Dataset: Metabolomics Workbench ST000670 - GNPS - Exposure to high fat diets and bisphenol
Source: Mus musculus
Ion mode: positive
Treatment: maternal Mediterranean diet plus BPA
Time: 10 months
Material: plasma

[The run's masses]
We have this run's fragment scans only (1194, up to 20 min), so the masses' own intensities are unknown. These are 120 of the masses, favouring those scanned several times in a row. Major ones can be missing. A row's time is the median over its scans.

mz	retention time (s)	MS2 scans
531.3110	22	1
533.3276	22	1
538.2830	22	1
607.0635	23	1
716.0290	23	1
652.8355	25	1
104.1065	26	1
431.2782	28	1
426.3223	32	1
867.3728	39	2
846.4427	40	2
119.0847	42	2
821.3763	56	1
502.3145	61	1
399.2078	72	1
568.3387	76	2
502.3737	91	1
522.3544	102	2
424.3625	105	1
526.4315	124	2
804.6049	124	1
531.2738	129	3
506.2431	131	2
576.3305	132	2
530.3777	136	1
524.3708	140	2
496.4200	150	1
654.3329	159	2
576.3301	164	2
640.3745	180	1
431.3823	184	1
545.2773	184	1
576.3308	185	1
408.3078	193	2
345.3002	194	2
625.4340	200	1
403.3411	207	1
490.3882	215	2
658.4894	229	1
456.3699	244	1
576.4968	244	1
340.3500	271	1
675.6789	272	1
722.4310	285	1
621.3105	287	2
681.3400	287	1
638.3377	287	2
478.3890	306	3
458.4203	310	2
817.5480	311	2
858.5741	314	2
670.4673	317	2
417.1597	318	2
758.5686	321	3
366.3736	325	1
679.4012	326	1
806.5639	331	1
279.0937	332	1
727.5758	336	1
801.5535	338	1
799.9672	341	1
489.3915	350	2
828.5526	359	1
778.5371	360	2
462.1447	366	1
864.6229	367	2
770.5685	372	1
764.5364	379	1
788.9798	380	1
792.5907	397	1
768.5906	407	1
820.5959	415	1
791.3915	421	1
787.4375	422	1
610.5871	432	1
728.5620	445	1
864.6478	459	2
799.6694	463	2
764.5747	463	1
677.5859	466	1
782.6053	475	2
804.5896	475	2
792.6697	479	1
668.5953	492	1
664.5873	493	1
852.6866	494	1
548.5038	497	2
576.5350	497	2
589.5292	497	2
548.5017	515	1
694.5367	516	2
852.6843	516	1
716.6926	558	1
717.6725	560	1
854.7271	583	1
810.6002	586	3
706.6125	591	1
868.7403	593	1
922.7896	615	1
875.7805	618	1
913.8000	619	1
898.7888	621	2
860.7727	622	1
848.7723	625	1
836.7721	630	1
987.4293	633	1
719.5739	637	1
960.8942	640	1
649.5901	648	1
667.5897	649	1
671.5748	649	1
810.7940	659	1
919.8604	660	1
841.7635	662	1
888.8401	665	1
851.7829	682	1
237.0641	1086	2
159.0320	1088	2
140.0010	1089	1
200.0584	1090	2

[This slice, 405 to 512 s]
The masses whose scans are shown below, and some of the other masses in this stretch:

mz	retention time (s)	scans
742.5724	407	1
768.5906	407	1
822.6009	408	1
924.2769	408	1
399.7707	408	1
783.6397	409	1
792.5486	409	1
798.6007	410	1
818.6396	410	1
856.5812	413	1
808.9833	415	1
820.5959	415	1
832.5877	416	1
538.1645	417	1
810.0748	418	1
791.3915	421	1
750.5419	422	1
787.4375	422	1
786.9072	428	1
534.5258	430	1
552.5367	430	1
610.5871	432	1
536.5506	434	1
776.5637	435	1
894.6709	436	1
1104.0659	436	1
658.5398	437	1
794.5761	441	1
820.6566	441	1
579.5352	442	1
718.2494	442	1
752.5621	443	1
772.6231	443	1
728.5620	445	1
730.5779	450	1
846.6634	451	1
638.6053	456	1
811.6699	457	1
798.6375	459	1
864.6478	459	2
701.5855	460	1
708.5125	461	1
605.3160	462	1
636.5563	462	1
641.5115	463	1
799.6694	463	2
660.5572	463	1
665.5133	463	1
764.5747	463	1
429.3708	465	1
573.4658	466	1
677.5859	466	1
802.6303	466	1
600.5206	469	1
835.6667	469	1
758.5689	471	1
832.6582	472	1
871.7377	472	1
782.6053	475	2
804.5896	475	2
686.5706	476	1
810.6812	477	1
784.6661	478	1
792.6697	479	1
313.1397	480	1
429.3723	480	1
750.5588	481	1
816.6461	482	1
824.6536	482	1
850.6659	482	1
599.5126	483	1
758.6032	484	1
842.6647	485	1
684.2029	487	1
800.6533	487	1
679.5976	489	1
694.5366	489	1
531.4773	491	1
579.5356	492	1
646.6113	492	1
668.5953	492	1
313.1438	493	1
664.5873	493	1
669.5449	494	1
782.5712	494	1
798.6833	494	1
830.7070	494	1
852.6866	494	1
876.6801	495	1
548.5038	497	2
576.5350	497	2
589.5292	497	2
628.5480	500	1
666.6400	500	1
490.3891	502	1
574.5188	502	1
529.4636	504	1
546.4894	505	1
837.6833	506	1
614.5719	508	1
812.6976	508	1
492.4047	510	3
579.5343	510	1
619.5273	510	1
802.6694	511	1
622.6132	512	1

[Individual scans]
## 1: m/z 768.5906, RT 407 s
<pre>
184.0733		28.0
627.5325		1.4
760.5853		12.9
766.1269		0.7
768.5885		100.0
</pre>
Probably PC O-36:4, C44H82NO7P, as [M+H]+. Confidence 0.82.

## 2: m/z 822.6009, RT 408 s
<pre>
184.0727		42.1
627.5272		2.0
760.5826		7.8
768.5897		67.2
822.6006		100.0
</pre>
Ion formula probably C47H85NO8P+. Confidence 0.76. Likely class: Glycerophospholipids.

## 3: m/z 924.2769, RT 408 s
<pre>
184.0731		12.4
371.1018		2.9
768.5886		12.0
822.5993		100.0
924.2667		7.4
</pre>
Reads as siloxane background ion. A better scan would help confirm this. Confidence 0.92.

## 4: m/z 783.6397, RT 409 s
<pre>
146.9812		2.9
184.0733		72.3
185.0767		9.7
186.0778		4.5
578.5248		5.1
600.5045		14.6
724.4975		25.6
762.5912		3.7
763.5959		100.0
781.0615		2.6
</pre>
The ion is C45H88N2O6P+.

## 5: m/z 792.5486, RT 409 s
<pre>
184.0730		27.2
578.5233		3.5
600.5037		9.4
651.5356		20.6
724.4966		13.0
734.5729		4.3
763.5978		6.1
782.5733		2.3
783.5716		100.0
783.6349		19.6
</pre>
Ion formula probably C45H79NO8P+. A better scan would help confirm this.

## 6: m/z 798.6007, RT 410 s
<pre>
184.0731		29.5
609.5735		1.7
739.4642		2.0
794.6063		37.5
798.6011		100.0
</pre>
Ion formula probably C45H85NO8P+.

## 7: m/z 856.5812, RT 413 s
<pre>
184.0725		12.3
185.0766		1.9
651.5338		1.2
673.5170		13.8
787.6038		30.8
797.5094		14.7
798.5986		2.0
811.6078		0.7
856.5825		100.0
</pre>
Precursor loses C3H9N to 797.5094. The ion is C48H84NNaO8P+. Confidence 0.92. Likely class: Glycerophospholipids.

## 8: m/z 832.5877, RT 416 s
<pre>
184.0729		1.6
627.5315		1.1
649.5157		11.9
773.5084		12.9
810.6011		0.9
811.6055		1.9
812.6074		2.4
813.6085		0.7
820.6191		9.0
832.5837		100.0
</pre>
Precursor loses C3H9N to 773.5084. Probably PC 38:4, C46H84NO8P, as [M+Na]+. This ion alone may not settle the call. Confidence 0.87.

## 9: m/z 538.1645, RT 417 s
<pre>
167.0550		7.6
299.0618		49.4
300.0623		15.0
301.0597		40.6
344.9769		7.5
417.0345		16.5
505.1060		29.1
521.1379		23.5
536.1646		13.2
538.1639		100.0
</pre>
Reads as siloxane background ion. A better scan would help confirm this. Confidence 0.93.

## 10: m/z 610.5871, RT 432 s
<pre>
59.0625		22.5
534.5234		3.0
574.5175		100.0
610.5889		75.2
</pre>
Reads as inorganic or metal-containing ion. Confidence 0.80.

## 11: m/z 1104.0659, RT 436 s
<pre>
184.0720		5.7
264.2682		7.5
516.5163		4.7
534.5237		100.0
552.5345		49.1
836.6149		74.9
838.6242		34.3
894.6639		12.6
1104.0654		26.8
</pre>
Ion formula probably C70H139N2O6+. Some main peaks are unassigned, so the spectrum may be mixed.

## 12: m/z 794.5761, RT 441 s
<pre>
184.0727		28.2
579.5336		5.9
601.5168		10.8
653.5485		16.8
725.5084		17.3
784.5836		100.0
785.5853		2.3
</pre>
Ion formula probably C45H81NO8P+. A better scan would help confirm this.

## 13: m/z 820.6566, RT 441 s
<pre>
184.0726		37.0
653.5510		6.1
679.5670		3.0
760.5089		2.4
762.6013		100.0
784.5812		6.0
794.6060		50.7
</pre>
Ion formula probably C44H91N3O8P+. This ion alone may not settle the call. Confidence 0.59.

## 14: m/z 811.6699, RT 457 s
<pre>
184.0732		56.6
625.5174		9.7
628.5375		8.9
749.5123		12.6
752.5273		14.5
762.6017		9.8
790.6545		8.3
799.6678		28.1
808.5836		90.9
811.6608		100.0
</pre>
The ion is C47H92N2O6P+.

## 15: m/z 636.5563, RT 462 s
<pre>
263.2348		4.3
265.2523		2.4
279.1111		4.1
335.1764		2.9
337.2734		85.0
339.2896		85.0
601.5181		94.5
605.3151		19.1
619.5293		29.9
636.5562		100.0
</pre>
The fragments point to diacylglycerol: DG 18:1_18:2, C39H70O5, [M+NH4]+. Chain lengths come from the fragments; sn-positions and double-bond positions are open.

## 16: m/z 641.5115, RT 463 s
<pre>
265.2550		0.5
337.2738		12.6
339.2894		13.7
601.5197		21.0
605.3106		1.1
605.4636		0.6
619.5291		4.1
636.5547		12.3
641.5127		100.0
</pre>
Appears at about the same time as scan 15, and together they fit one molecule, C39H70O5, as [M+NH4]+ there and [M+Na]+ here. The ion is then C39H70NaO5+.

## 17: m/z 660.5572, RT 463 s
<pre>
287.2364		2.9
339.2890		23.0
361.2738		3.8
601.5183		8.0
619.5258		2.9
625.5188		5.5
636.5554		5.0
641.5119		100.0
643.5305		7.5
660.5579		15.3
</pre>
diacylglycerol; DG 18:1_20:4; C41H70O5; [M+NH4]+.

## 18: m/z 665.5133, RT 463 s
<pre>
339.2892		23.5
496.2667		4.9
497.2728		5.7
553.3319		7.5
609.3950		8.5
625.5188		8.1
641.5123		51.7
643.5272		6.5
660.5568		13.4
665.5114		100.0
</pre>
Appears at about the same time as scan 17, and the two masses fit one molecule, C41H70O5, as [M+NH4]+ there and [M+Na]+ here. That would make the ion C41H70NaO5+.

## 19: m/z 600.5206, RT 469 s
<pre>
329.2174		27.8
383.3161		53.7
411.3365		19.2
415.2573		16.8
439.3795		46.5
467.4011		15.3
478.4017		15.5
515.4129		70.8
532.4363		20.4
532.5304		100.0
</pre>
Ion formula probably C35H70NO6+.

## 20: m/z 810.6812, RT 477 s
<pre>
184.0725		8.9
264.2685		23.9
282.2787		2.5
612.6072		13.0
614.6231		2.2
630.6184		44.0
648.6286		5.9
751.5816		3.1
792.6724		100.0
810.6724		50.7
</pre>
Level 3: C48H91NO8 | [M+H]+ | HexCer 18:1;O2/24:1 or isomer. Double-bond positions are not determined. Class: hexosylceramide.

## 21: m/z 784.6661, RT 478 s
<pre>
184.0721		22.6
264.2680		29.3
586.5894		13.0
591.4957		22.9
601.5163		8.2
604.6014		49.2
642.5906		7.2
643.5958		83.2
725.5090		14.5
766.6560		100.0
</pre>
[M+H]+ of HexCer 40:1;O2, C46H89NO8. Confidence 0.98.

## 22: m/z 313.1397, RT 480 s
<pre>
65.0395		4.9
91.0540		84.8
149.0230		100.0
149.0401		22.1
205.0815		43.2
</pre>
Fragments with one fitting formula: 91.0540 C7H7+. Possible markers: 91.0540 (benzyl or tropylium). Candidate ion formulas, none certain: C14H21N2O6+ 0.56. If right, neutral C14H20N2O6, [M+H]+. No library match.

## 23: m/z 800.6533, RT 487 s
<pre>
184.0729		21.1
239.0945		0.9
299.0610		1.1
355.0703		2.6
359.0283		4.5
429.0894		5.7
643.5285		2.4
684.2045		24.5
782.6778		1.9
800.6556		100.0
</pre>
[M+H]+ of PC O-38:2, C46H90NO7P (rule-based lipid annotation).

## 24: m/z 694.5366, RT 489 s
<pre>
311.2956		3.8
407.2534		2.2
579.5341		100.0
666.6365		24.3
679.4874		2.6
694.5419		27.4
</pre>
The ion is C37H77NO8P+. A better scan would help confirm this.

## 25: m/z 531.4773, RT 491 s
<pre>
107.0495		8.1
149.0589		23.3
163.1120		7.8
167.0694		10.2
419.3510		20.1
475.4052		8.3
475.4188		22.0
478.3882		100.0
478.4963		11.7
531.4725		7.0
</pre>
Ion formula probably C35H63O3+. A better scan would help confirm this. Some main peaks are unassigned, so the spectrum may be mixed.

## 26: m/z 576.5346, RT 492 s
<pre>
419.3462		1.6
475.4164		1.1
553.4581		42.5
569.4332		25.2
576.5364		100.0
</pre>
Ion formula probably C37H70NO3+. A better scan would help confirm this.

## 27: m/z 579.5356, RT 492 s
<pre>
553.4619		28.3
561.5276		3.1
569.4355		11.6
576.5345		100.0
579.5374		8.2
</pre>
Reads as inorganic or metal-containing ion. Confidence 0.80.

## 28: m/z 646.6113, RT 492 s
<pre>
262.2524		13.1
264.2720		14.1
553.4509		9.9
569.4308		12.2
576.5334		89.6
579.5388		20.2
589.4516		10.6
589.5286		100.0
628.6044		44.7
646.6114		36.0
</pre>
The ion is C42H80NO3+.

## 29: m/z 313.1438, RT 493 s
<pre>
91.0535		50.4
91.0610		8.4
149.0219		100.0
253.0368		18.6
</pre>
The ion is C19H21O4+. A better scan would help confirm this.

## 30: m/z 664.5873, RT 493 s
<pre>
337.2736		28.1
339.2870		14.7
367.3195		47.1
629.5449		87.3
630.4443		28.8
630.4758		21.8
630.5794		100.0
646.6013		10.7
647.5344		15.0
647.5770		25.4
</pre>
Precursor loses H2O + NH3 to 629.5449. The ion is C41H78NO5+.

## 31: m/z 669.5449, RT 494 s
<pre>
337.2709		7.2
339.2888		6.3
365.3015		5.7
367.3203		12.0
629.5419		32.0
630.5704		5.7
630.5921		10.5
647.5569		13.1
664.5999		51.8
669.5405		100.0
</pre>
The ion is C41H74NaO5+. This ion alone may not settle the call.

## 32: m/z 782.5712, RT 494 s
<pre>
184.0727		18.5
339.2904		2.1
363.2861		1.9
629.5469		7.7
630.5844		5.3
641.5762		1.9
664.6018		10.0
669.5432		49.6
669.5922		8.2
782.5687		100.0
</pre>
Probably PC 34:1, C42H82NO8P, as [M+Na]+. This ion alone may not settle the call. Confidence 0.72.

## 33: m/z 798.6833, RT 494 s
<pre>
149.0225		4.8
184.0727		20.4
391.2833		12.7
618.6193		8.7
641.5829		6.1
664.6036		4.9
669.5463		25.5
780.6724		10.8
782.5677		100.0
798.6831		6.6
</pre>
Precursor loses H2O to 780.6724. The ion is C47H92NO8+. Some main peaks are unassigned, so the spectrum may be mixed.

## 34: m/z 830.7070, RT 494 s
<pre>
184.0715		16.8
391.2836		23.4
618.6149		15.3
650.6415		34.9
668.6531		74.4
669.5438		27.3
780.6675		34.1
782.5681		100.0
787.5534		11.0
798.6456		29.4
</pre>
Precursor loses C6H10O5 to 668.6531, C6H12O6 to 650.6415. Ion formula probably C48H96NO9+. Confidence 0.64.

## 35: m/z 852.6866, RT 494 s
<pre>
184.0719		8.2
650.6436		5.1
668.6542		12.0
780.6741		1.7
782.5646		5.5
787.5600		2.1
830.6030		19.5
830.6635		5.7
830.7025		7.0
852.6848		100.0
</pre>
Ion formula probably C50H95NO7P+.

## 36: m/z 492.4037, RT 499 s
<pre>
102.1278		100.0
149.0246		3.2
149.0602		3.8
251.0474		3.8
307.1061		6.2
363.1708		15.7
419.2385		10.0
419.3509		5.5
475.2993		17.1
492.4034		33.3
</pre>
Fragments with one fitting formula: 102.1278 C6H16N+. Candidate ion formulas, none certain: C30H54NO4+ 0.34. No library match.

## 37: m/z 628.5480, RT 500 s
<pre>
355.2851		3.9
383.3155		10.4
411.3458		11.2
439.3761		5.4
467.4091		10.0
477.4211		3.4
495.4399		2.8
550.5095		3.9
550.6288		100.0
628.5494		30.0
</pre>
The ion is C37H74NO6+. Some main peaks are unassigned, so the spectrum may be mixed.

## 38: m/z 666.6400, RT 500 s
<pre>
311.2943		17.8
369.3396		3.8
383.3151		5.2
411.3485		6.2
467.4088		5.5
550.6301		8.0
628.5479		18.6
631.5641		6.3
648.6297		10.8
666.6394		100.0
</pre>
Precursor loses H2O to 648.6297. Ion C42H84NO4+, likely [M+H]+ of C42H83NO4; structure open. Confidence 0.77. Likely class: Sphingolipids.

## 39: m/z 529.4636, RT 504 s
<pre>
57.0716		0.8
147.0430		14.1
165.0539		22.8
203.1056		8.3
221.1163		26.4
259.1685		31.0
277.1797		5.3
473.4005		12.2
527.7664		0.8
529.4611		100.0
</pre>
Precursor loses C4H8 to 473.4005. Tentatively CCCCCCCCCCCCCCCCCCOC(=O)C=Cc1cc(C(C)(C)C)c(O)c(C(C)(C)C)c1 or a related isomer (C35H60O3, [M+H]+). Confidence 0.67.

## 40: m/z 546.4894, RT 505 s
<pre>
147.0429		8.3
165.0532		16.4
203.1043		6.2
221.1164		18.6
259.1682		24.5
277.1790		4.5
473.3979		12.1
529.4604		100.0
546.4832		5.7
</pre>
Elutes with scan 39, and together they fit one molecule, C35H60O3, as [M+H]+ there and [M+NH4]+ here. The ion is then C35H64NO3+.

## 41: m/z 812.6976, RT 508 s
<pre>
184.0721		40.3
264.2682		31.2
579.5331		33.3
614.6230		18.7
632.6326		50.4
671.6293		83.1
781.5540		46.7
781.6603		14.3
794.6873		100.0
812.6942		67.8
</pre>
[M+H]+ of HexCer 18:1;O2/24:0, C48H93NO8 (rule-based lipid annotation). Double-bond positions are not determined.

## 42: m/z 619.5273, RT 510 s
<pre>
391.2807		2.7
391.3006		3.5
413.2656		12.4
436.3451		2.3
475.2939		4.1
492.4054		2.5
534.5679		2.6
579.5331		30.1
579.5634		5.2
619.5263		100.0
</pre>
Ion formula probably C37H72NaO5+.

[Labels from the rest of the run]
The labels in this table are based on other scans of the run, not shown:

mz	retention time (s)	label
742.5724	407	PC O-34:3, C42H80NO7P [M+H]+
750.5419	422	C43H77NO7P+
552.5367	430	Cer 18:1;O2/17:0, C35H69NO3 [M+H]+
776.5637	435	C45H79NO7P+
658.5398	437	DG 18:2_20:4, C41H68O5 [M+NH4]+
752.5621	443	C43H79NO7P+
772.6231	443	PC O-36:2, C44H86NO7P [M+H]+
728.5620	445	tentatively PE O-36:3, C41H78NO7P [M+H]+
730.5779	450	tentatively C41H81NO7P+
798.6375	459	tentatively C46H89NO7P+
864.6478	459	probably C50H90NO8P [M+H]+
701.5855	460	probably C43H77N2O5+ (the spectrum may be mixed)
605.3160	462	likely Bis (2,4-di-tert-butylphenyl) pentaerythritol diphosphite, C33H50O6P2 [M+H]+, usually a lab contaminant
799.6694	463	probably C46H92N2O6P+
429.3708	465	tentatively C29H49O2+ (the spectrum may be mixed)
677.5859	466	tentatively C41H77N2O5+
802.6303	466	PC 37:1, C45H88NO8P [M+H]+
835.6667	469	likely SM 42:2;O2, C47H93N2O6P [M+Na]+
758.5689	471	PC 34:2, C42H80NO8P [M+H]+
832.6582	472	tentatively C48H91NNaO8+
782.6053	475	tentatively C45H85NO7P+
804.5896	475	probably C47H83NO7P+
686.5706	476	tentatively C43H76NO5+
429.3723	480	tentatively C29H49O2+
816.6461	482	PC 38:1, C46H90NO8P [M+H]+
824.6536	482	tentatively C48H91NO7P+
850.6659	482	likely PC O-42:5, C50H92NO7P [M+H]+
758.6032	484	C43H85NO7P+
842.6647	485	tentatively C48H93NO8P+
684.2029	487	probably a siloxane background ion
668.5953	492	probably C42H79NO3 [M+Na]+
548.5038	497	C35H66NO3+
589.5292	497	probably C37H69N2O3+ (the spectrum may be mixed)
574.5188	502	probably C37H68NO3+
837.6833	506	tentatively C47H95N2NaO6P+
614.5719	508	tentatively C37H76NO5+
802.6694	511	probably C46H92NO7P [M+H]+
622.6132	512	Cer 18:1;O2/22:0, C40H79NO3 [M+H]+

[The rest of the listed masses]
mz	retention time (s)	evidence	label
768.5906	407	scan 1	likely PC O-36:4, C44H82NO7P [M+H]+
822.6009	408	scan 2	tentatively C47H85NO8P+
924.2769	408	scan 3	probably a siloxane background ion
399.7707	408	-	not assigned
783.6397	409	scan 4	probably C45H88N2O6P+
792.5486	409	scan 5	tentatively C45H79NO8P+
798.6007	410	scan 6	tentatively C45H85NO8P+
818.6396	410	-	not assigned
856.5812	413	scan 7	C48H84NNaO8P+
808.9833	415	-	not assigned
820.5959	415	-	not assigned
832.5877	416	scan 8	likely PC 38:4, C46H84NO8P [M+Na]+
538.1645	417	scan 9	probably a siloxane background ion
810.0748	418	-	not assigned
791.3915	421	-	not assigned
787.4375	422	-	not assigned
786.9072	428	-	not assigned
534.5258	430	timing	probably [M+H-H2O]+ of the molecule that gives 552.5367 (Cer 18:1;O2/17:0)
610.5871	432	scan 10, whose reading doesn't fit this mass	not assigned
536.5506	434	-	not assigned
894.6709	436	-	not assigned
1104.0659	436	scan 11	tentatively C70H139N2O6+ (the spectrum may be mixed)
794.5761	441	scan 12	tentatively C45H81NO8P+
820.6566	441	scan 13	tentatively C44H91N3O8P+
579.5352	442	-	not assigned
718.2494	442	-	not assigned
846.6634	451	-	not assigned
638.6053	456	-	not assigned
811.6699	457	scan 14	probably C47H92N2O6P+
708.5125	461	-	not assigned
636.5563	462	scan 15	DG 18:1_18:2, C39H70O5 [M+NH4]+
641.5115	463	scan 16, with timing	probably [M+Na]+ of the molecule that gives 636.5563 (DG 18:1_18:2)
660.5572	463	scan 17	DG 18:1_20:4, C41H70O5 [M+NH4]+
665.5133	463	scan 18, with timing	probably [M+Na]+ of the molecule that gives 660.5572 (DG 18:1_20:4)
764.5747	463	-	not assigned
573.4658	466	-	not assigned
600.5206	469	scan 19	tentatively C35H70NO6+
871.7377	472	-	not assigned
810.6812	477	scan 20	tentatively HexCer 18:1;O2/24:1 or an isomer, C48H91NO8 [M+H]+
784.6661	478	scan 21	HexCer 40:1;O2, C46H89NO8 [M+H]+
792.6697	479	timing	probably [M+H-H2O]+ of the molecule that gives 810.6812 (tentatively HexCer 18:1;O2/24:1 or an isomer)
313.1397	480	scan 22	not assigned
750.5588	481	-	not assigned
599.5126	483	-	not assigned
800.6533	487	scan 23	PC O-38:2, C46H90NO7P [M+H]+
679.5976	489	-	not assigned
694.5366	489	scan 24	probably C37H77NO8P+
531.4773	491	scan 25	tentatively C35H63O3+ (the spectrum may be mixed)
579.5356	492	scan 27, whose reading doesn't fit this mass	not assigned
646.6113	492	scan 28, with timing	probably [M+H]+ of the molecule that gives 668.5953 (C42H79NO3)
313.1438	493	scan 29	probably C19H21O4+
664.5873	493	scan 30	probably C41H78NO5+
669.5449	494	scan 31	probably C41H74NaO5+
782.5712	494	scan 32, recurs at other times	likely PC 34:1, C42H82NO8P [M+Na]+ (perhaps background, or a peak's tail)
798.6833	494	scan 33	probably C47H92NO8+ (the spectrum may be mixed)
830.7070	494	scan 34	tentatively C48H96NO9+
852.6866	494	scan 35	tentatively C50H95NO7P+
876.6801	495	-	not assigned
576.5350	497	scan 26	tentatively C37H70NO3+
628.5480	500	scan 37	probably C37H74NO6+ (the spectrum may be mixed)
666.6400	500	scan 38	probably C42H83NO4 [M+H]+
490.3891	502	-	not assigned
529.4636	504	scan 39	tentatively CCCCCCCCCCCCCCCCCCOC(=O)C=Cc1cc(C(C)(C)C)c(O)c(C(C)(C)C)c1 or an isomer, C35H60O3 [M+H]+, usually a lab contaminant
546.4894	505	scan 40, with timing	probably [M+NH4]+ of the molecule that gives 529.4636 (C35H60O3), usually a lab contaminant
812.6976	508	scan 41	HexCer 18:1;O2/24:0, C48H93NO8 [M+H]+
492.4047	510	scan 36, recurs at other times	not assigned (perhaps background, or a peak's tail)
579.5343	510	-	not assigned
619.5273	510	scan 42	tentatively C37H72NaO5+

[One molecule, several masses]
- At 430 s, 2 masses probably come from one molecule, Cer 18:1;O2/17:0 (C35H69NO3): 552.5367 [M+H]+ and 534.5258 [M+H-H2O]+.
- At 462 s, 2 masses probably come from one molecule, DG 18:1_18:2 (C39H70O5): 636.5563 [M+NH4]+ and 641.5115 [M+Na]+.
- At 463 s, 2 masses probably come from one molecule, DG 18:1_20:4 (C41H70O5): 660.5572 [M+NH4]+ and 665.5133 [M+Na]+.
- At 477 s, 2 masses probably come from one molecule, tentatively HexCer 18:1;O2/24:1 or an isomer (C48H91NO8): 810.6812 [M+H]+ and 792.6697 [M+H-H2O]+.
- At 492 s, 2 masses probably come from one molecule, C42H79NO3: 668.5953 [M+Na]+ and 646.6113 [M+H]+.
- At 504 s, 2 masses probably come from one molecule, tentatively CCCCCCCCCCCCCCCCCCOC(=O)C=Cc1cc(C(C)(C)C)c(O)c(C(C)(C)C)c1 or an isomer (C35H60O3), usually a lab contaminant: 529.4636 [M+H]+ and 546.4894 [M+NH4]+.